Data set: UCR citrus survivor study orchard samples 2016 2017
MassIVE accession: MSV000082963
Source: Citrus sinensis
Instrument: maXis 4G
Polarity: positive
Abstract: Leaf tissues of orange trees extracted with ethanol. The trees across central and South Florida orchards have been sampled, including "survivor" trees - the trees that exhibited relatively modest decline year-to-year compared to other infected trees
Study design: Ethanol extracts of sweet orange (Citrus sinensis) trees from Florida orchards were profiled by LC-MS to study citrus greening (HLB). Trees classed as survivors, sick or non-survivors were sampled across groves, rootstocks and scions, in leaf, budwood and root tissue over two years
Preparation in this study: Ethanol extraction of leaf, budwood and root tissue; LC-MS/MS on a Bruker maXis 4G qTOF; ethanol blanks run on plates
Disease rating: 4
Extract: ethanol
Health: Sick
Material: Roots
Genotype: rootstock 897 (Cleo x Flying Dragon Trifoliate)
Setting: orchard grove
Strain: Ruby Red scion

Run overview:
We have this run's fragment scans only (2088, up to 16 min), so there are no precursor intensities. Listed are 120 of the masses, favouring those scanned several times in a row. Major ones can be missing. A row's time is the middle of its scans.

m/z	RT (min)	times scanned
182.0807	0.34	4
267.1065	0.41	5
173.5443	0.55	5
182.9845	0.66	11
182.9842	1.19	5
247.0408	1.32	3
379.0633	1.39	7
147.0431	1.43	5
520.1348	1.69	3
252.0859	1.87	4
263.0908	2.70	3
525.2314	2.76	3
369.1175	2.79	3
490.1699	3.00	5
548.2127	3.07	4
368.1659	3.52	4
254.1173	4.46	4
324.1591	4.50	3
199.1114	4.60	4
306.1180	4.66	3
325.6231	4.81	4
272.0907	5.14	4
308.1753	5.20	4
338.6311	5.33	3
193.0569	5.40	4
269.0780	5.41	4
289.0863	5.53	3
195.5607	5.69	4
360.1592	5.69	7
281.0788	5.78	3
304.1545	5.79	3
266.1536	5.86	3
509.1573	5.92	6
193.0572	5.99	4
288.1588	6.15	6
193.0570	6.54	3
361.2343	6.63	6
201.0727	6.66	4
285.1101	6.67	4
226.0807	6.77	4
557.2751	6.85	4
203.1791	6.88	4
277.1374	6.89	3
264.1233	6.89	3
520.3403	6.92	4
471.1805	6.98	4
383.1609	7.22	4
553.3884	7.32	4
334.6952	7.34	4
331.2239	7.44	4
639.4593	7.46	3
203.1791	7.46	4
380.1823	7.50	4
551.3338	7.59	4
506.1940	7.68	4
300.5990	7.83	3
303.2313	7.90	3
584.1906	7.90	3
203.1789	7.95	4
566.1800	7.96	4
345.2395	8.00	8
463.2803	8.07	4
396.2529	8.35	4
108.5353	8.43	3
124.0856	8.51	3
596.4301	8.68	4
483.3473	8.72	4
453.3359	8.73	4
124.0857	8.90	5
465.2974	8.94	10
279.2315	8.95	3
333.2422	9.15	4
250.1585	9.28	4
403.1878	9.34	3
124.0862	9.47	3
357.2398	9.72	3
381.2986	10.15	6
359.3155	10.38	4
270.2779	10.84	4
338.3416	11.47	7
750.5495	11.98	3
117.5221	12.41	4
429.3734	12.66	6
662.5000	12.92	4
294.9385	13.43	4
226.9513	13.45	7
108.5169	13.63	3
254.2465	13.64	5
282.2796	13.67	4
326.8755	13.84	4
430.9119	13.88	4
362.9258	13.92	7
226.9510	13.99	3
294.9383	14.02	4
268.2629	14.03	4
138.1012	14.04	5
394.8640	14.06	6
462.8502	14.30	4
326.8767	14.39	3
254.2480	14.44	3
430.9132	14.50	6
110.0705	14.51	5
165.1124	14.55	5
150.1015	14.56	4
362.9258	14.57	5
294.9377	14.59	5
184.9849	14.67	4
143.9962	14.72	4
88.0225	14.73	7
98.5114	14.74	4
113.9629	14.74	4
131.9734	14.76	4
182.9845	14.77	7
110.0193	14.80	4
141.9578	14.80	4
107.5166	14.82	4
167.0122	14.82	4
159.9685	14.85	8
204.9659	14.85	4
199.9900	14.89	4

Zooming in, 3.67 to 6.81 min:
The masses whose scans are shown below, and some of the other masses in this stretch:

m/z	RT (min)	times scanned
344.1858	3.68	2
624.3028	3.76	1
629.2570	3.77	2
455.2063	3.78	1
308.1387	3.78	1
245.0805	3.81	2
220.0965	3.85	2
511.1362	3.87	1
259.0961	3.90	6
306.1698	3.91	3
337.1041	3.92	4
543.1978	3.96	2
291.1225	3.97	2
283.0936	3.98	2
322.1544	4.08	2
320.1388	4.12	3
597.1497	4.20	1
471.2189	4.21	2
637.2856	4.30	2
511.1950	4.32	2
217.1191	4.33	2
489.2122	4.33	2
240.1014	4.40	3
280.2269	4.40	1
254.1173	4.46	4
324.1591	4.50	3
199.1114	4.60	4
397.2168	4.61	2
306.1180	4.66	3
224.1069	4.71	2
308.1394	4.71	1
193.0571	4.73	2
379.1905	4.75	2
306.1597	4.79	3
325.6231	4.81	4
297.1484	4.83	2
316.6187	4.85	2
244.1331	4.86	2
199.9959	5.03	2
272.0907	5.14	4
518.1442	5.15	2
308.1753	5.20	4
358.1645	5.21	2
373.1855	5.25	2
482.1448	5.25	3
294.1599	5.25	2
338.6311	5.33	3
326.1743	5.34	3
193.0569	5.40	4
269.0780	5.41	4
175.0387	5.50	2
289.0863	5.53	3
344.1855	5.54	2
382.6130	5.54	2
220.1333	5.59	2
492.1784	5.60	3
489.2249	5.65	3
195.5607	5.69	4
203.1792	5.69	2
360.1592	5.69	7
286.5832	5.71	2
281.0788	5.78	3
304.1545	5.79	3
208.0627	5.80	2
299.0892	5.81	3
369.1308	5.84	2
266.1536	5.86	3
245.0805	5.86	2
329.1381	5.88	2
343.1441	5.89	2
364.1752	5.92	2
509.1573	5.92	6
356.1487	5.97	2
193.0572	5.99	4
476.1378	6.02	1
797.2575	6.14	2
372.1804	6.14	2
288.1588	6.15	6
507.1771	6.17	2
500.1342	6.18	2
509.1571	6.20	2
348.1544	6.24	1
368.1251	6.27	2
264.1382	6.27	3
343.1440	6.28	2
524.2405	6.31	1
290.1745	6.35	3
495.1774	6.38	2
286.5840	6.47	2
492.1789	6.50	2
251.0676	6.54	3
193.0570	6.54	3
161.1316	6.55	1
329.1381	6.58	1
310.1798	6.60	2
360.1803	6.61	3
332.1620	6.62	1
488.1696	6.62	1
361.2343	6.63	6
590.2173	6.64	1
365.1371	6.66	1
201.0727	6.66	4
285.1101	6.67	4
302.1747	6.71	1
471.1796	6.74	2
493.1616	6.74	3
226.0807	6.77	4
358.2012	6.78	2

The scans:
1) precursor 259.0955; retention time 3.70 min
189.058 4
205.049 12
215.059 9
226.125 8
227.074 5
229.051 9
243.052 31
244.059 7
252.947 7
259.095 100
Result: Tentative composition C15H15O4+. A better scan would help confirm this.

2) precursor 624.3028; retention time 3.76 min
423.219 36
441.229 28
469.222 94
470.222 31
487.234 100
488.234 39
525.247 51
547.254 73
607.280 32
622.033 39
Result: The ion is C31H46NO12+. A better scan would help confirm this.
Annotated peaks: 423.219 C19H35O10+ | 470.222 C19H36NO12+ | 487.234 C27H35O8+ | 525.247 C30H37O8+ | 547.254 C29H39O10+ loss of C2H7NO2

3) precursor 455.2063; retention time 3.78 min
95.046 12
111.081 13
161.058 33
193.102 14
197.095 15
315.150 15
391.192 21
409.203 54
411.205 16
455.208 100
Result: Tentative composition C26H31O7+.
Annotated peaks: 111.081 C7H11O+ | 161.058 C10H9O2+ | 193.102 C15H13+ | 197.095 C14H13O+ | 391.192 C25H27O4+ loss of CH2O2 + H2O | 409.203 C25H29O5+ loss of CH2O2 | 455.208 precursor

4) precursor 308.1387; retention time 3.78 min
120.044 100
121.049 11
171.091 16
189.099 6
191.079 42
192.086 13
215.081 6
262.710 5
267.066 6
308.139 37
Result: Likely formula C18H17N3O2 ([M+H]+, ion C18H18N3O2+). A better scan would help confirm this.
Annotated peaks: 120.044 C7H6NO+ | 171.091 C11H11N2+ | 215.081 C12H11N2O2+ loss of C6H7N | 308.139 precursor

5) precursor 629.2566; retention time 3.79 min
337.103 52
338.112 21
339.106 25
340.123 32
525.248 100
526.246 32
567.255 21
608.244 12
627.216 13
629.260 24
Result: Tentative composition C31H42NaO12+.
Annotated peaks: 567.255 C30H40NaO9+ loss of CH2O3 | 629.260 precursor

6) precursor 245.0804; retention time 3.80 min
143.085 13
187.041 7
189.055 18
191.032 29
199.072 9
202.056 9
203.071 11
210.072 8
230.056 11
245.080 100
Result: The ion is C14H13O4+.

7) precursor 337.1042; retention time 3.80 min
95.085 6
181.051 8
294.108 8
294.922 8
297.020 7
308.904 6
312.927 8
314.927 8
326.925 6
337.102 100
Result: The ion is C18H18NaO5+. This ion alone may not settle the call.

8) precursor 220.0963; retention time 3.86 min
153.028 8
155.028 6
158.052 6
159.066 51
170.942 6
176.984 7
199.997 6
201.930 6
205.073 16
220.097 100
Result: Tentative composition C12H14NO3+.

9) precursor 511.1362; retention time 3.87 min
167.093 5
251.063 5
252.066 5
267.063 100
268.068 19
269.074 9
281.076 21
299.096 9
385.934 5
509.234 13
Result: The ion is C28H24NaO8+. This ion alone may not settle the call.
Annotated peaks: 281.076 C15H14NaO4+

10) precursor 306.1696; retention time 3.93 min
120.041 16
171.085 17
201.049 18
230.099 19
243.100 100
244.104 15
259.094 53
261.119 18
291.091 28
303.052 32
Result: Tentative composition C17H24NO4+. Some main peaks are unassigned, so the spectrum may be mixed.

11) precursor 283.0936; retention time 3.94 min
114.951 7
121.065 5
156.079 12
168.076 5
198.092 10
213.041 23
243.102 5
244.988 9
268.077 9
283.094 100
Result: Tentative composition C15H16NaO4+. This ion alone may not settle the call.

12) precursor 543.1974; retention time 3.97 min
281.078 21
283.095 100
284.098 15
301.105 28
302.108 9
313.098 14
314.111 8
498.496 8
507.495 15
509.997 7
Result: The ion is C30H32NaO8+.

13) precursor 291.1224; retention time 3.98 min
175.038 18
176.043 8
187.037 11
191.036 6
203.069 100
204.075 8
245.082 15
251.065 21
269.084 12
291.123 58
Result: Likely formula C16H18O5 ([M+H]+, ion C16H19O5+). A better scan would help confirm this.
Possible structures for C16H18O5 [M+H]+ (probability): CCOC1c2c(ccc3ccc(=O)oc23)OC(C)(C)C1O: 0.35 | other: 0.65
Annotated peaks: 175.038 C10H7O3+ | 203.069 C12H11O3+ loss of C4H8O2 | 245.082 C14H13O4+ loss of C2H6O | 291.123 precursor

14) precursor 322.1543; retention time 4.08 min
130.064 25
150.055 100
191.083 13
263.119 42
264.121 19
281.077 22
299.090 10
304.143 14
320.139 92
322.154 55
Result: Likely formula C19H19N3O2 ([M+H]+, ion C19H20N3O2+).
Annotated peaks: 130.064 C9H8N+ | 150.055 C8H8NO2+ | 191.083 C10H11N2O2+ | 263.119 C17H15N2O+ loss of C2H5NO | 304.143 C19H18N3O+ loss of H2O | 322.154 precursor

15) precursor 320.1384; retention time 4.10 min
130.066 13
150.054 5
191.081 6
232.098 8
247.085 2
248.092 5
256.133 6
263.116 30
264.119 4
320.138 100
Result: Likely formula C19H17N3O2 ([M+H]+, ion C19H18N3O2+).
Annotated peaks: 130.066 C9H8N+ | 150.054 C8H8NO2+ | 191.081 C10H11N2O2+ | 247.085 C16H11N2O+ loss of C3H7NO | 263.116 C17H15N2O+ loss of C2H3NO | 320.138 precursor

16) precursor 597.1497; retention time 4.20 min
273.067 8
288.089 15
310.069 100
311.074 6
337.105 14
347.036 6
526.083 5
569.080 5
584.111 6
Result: The ion is C30H26N2NaO10+.

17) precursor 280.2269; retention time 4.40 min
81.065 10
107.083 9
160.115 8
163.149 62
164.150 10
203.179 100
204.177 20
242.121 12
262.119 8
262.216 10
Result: The ion is C17H30NO2+.
Annotated peaks: 163.149 C12H19+ | 203.179 C15H23+ loss of C2H7NO2 | 262.216 C17H28NO+ loss of H2O

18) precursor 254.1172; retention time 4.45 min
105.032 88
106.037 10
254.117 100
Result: The ion is C16H16NO2+.
Annotated peaks: 105.032 C7H5O+ | 254.117 precursor

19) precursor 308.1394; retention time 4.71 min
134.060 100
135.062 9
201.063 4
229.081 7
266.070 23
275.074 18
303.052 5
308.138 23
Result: Likely formula C18H17N3O2 ([M+H]+, ion C18H18N3O2+).
Possible structures for C18H17N3O2 [M+H]+ (probability): Anitrazafen, COc1ccc(-c2nnc(C)nc2-c2ccc(OC)cc2)cc1: 0.36 | CNc1ccccc1C(=O)NCC(=O)c1c[nH]c2ccccc12 (in silico): 0.07 | other: 0.57
Annotated peaks: 134.060 C8H8NO+ | 308.138 precursor

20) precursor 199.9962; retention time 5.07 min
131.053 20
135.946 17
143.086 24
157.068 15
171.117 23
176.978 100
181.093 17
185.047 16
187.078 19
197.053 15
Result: No confident match or formula.

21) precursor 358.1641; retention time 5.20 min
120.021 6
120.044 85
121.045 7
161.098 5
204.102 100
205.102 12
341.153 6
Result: The ion is C20H24NO5+.
Annotated peaks: 120.044 C7H6NO+ | 204.102 C12H14NO2+ | 205.102 C16H13+

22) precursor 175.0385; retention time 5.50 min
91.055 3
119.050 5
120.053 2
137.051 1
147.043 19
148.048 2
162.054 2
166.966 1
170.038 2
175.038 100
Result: The ion is C10H7O3+.
Annotated peaks: 91.055 C7H7+ loss of C3O3 | 119.050 C8H7O+ loss of C2O2 | 147.043 C9H7O2+ loss of CO | 175.038 precursor

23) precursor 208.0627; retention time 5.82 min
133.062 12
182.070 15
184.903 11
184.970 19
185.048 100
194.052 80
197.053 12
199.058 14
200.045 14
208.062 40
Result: Unassigned.

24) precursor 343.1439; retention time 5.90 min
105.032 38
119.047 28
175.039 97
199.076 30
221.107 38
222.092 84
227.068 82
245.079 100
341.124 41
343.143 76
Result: Tentative composition C22H19N2O2+. A better scan would help confirm this. Some main peaks are unassigned, so the spectrum may be mixed.

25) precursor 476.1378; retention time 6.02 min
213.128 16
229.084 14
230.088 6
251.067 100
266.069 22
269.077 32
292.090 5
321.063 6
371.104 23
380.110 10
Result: No confident match or formula.

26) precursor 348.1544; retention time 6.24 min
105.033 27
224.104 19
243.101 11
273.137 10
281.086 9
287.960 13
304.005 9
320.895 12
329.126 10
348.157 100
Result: Tentative composition C20H23NNaO3+. A better scan would help confirm this.

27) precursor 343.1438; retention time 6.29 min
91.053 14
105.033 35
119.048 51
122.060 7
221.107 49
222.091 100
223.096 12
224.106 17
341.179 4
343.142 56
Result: Tentative formulas, best first: C22H19N2O2+ 0.74; C14H23N4O4S+ 0.20. Top candidate: [M+H]+ of C22H18N2O2. If C22H19N2O2+: assigned product ions: 224.106 C15H14NO+, 222.091 C15H12NO+, 221.107 C15H13N2+, 122.060 C7H8NO+, 119.048 C8H7O+, 105.033 C7H5O+, 91.053 C7H7+.

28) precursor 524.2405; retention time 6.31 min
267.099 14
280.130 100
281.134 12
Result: Tentative formulas, best first: C26H39NO8P+ 0.10.

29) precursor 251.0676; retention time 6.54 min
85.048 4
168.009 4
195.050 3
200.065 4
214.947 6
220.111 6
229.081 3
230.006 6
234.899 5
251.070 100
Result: The ion is C14H12NaO3+. This ion alone may not settle the call.

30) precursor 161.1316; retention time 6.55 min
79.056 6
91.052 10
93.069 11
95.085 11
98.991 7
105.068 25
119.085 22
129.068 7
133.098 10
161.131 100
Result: Tentative composition C12H17+.

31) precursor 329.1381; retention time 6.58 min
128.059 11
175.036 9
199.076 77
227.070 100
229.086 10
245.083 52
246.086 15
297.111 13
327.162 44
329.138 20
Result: Likely formula C19H20O5 ([M+H]+, ion C19H21O5+). A better scan would help confirm this.
Annotated peaks: 199.076 C13H11O2+ | 227.070 C14H11O3+ | 229.086 C14H13O3+ | 245.083 C14H13O4+ loss of C5H8O | 297.111 C18H17O4+ loss of CH4O | 329.138 precursor

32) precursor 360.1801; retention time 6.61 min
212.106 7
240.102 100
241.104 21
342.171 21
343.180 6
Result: Likely formula C20H25NO5 ([M+H]+, ion C20H26NO5+).
Annotated peaks: 212.106 C14H14NO+ | 240.102 C15H14NO2+ | 342.171 C20H24NO4+ loss of H2O

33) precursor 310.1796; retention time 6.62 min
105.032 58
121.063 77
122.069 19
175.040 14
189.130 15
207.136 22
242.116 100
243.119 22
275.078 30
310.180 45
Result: Tentative composition C20H24NO2+. A better scan would help confirm this.
Annotated peaks: 105.032 C7H5O+ | 121.063 C8H9O+ | 207.136 C13H19O2+ | 242.116 C15H16NO2+ loss of C5H8 | 310.180 precursor

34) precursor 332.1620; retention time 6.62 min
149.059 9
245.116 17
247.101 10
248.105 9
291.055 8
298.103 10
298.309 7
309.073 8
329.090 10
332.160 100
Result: Tentative composition C20H23NNaO2+. This ion alone may not settle the call.

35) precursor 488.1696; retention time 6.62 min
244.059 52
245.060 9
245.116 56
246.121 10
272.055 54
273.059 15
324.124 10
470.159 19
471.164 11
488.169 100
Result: Tentative formulas, best first: C26H27NNaO7+ 0.25. Losses from the precursor: H2O to 470.159.

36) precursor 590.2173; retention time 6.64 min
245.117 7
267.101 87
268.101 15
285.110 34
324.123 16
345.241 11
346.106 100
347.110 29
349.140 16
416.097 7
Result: Tentative composition C34H33NNaO7+.
Annotated peaks: 245.117 C15H17O3+

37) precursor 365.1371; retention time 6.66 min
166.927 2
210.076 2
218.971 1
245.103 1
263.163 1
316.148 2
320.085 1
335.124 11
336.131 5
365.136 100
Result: Tentative composition C20H22NaO5+. This ion alone may not settle the call.

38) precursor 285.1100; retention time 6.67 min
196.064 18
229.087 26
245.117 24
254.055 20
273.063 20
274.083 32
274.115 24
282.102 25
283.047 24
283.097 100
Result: Tentative composition C15H18NaO4+. A better scan would help confirm this. Some main peaks are unassigned, so the spectrum may be mixed.

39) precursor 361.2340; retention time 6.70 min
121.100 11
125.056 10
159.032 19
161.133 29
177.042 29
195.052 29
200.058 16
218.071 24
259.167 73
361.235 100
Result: Likely formula C20H34O4 ([M+Na]+, ion C20H34NaO4+).
Annotated peaks: 161.133 C12H17+ | 361.235 precursor

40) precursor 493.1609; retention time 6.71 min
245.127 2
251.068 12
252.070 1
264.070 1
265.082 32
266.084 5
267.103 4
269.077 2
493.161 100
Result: Likely formula C29H26O6 ([M+Na]+, ion C29H26NaO6+).
Annotated peaks: 265.082 C15H14NaO3+ | 267.103 C17H15O3+ | 269.077 C14H14NaO4+ | 493.161 precursor

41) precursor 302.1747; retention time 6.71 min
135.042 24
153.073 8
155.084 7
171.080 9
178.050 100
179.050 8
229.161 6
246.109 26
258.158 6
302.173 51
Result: Tentative composition C18H24NO3+.
Annotated peaks: 171.080 C12H11O+ | 178.050 C9H8NO3+ | 302.173 precursor

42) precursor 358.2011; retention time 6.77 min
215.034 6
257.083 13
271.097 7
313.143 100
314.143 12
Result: Tentative composition C21H28NO4+. A better scan would help confirm this.
Annotated peaks: 215.034 C12H7O4+ | 271.097 C16H15O4+ loss of C5H13N | 313.143 C19H21O4+ loss of C2H7N

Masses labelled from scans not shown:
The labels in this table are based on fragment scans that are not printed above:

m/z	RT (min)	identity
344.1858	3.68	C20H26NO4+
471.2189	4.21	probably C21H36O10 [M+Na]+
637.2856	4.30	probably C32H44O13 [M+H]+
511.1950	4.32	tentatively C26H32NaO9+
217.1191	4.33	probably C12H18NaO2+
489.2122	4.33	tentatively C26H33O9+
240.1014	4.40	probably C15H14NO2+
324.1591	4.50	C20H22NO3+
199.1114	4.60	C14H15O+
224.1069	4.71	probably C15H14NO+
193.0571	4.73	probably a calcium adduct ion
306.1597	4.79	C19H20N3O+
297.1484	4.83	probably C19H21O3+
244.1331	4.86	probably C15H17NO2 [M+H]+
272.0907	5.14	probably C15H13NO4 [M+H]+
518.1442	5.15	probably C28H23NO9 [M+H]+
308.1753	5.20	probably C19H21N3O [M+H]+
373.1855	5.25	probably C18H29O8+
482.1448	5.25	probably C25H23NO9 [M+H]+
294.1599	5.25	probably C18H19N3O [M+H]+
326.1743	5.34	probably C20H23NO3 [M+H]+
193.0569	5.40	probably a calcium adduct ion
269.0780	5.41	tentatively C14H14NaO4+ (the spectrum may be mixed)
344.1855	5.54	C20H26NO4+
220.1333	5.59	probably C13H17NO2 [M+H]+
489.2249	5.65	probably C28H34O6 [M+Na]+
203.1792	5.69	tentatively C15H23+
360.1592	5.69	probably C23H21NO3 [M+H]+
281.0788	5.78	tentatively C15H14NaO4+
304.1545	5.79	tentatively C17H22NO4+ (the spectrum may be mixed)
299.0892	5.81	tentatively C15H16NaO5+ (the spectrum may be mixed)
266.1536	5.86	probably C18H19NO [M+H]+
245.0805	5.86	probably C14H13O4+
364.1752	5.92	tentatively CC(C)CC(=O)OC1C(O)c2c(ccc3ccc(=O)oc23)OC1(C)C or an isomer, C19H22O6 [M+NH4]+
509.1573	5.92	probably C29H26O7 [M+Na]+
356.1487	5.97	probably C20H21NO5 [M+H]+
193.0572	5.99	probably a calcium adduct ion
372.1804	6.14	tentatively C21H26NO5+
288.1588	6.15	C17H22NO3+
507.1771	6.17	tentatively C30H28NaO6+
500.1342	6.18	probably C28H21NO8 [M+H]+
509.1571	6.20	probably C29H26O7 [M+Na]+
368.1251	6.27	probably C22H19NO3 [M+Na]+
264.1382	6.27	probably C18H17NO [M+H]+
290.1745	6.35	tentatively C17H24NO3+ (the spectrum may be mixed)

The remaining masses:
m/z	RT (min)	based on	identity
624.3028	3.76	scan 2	probably C31H46NO12+
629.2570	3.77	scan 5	tentatively C31H42NaO12+
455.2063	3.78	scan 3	tentatively C26H31O7+
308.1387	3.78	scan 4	probably C18H17N3O2 [M+H]+
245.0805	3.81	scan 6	probably C14H13O4+
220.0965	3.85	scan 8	tentatively C12H14NO3+
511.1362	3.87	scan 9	probably C28H24NaO8+
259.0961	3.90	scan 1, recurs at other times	tentatively C15H15O4+ (perhaps background, or a peak's tail)
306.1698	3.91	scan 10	tentatively C17H24NO4+ (the spectrum may be mixed)
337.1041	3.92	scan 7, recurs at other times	probably C18H18NaO5+ (perhaps background, or a peak's tail)
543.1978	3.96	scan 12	C30H32NaO8+
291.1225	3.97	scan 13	probably C16H18O5 [M+H]+
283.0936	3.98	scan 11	tentatively C15H16NaO4+
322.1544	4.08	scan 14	probably C19H19N3O2 [M+H]+
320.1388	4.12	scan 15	probably C19H17N3O2 [M+H]+
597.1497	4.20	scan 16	C30H26N2NaO10+
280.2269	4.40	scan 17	C17H30NO2+
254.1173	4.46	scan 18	C16H16NO2+
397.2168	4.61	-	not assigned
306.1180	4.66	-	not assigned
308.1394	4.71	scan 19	probably C18H17N3O2 [M+H]+
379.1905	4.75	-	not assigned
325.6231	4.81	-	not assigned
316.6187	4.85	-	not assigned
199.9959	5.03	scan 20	not assigned
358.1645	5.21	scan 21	C20H24NO5+
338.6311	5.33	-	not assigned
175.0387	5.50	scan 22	C10H7O3+
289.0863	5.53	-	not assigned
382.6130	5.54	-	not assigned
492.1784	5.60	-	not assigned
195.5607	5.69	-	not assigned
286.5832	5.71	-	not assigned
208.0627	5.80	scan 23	not assigned
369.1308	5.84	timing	probably [M+Na]+ of the molecule that gives 364.1752 (C19H22O6)
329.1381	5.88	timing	probably [M+H-H2O]+ of the molecule that gives 364.1752 (C19H22O6)
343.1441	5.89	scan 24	tentatively C22H19N2O2+ (the spectrum may be mixed)
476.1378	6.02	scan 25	not assigned
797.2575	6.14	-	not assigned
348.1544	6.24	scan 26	tentatively C20H23NNaO3+
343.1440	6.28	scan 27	not assigned
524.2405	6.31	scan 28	not assigned
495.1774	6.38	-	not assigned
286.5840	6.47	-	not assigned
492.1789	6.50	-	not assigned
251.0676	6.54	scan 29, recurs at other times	probably C14H12NaO3+ (perhaps background, or a peak's tail)
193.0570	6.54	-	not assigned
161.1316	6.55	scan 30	tentatively C12H17+
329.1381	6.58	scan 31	probably C19H20O5 [M+H]+
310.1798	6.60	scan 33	tentatively C20H24NO2+
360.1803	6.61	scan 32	probably C20H25NO5 [M+H]+
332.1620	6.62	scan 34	tentatively C20H23NNaO2+
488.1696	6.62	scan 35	not assigned
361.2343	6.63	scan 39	probably C20H34O4 [M+Na]+
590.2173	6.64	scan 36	tentatively C34H33NNaO7+
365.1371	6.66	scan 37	tentatively C20H22NaO5+
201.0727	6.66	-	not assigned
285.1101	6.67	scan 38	tentatively C15H18NaO4+ (the spectrum may be mixed)
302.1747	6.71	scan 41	tentatively C18H24NO3+
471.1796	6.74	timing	probably [M+H]+ of the molecule that gives 493.1616 (C29H26O6)
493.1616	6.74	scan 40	probably C29H26O6 [M+Na]+
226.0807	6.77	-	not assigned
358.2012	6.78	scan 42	tentatively C21H28NO4+

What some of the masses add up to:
- At 5.92 min, 3 masses probably come from one molecule, tentatively CC(C)CC(=O)OC1C(O)c2c(ccc3ccc(=O)oc23)OC1(C)C or an isomer (C19H22O6): 364.1752 [M+NH4]+, 369.1308 [M+Na]+ and 329.1381 [M+H-H2O]+.
- At 6.74 min, 2 masses probably come from one molecule, C29H26O6: 493.1616 [M+Na]+ and 471.1796 [M+H]+.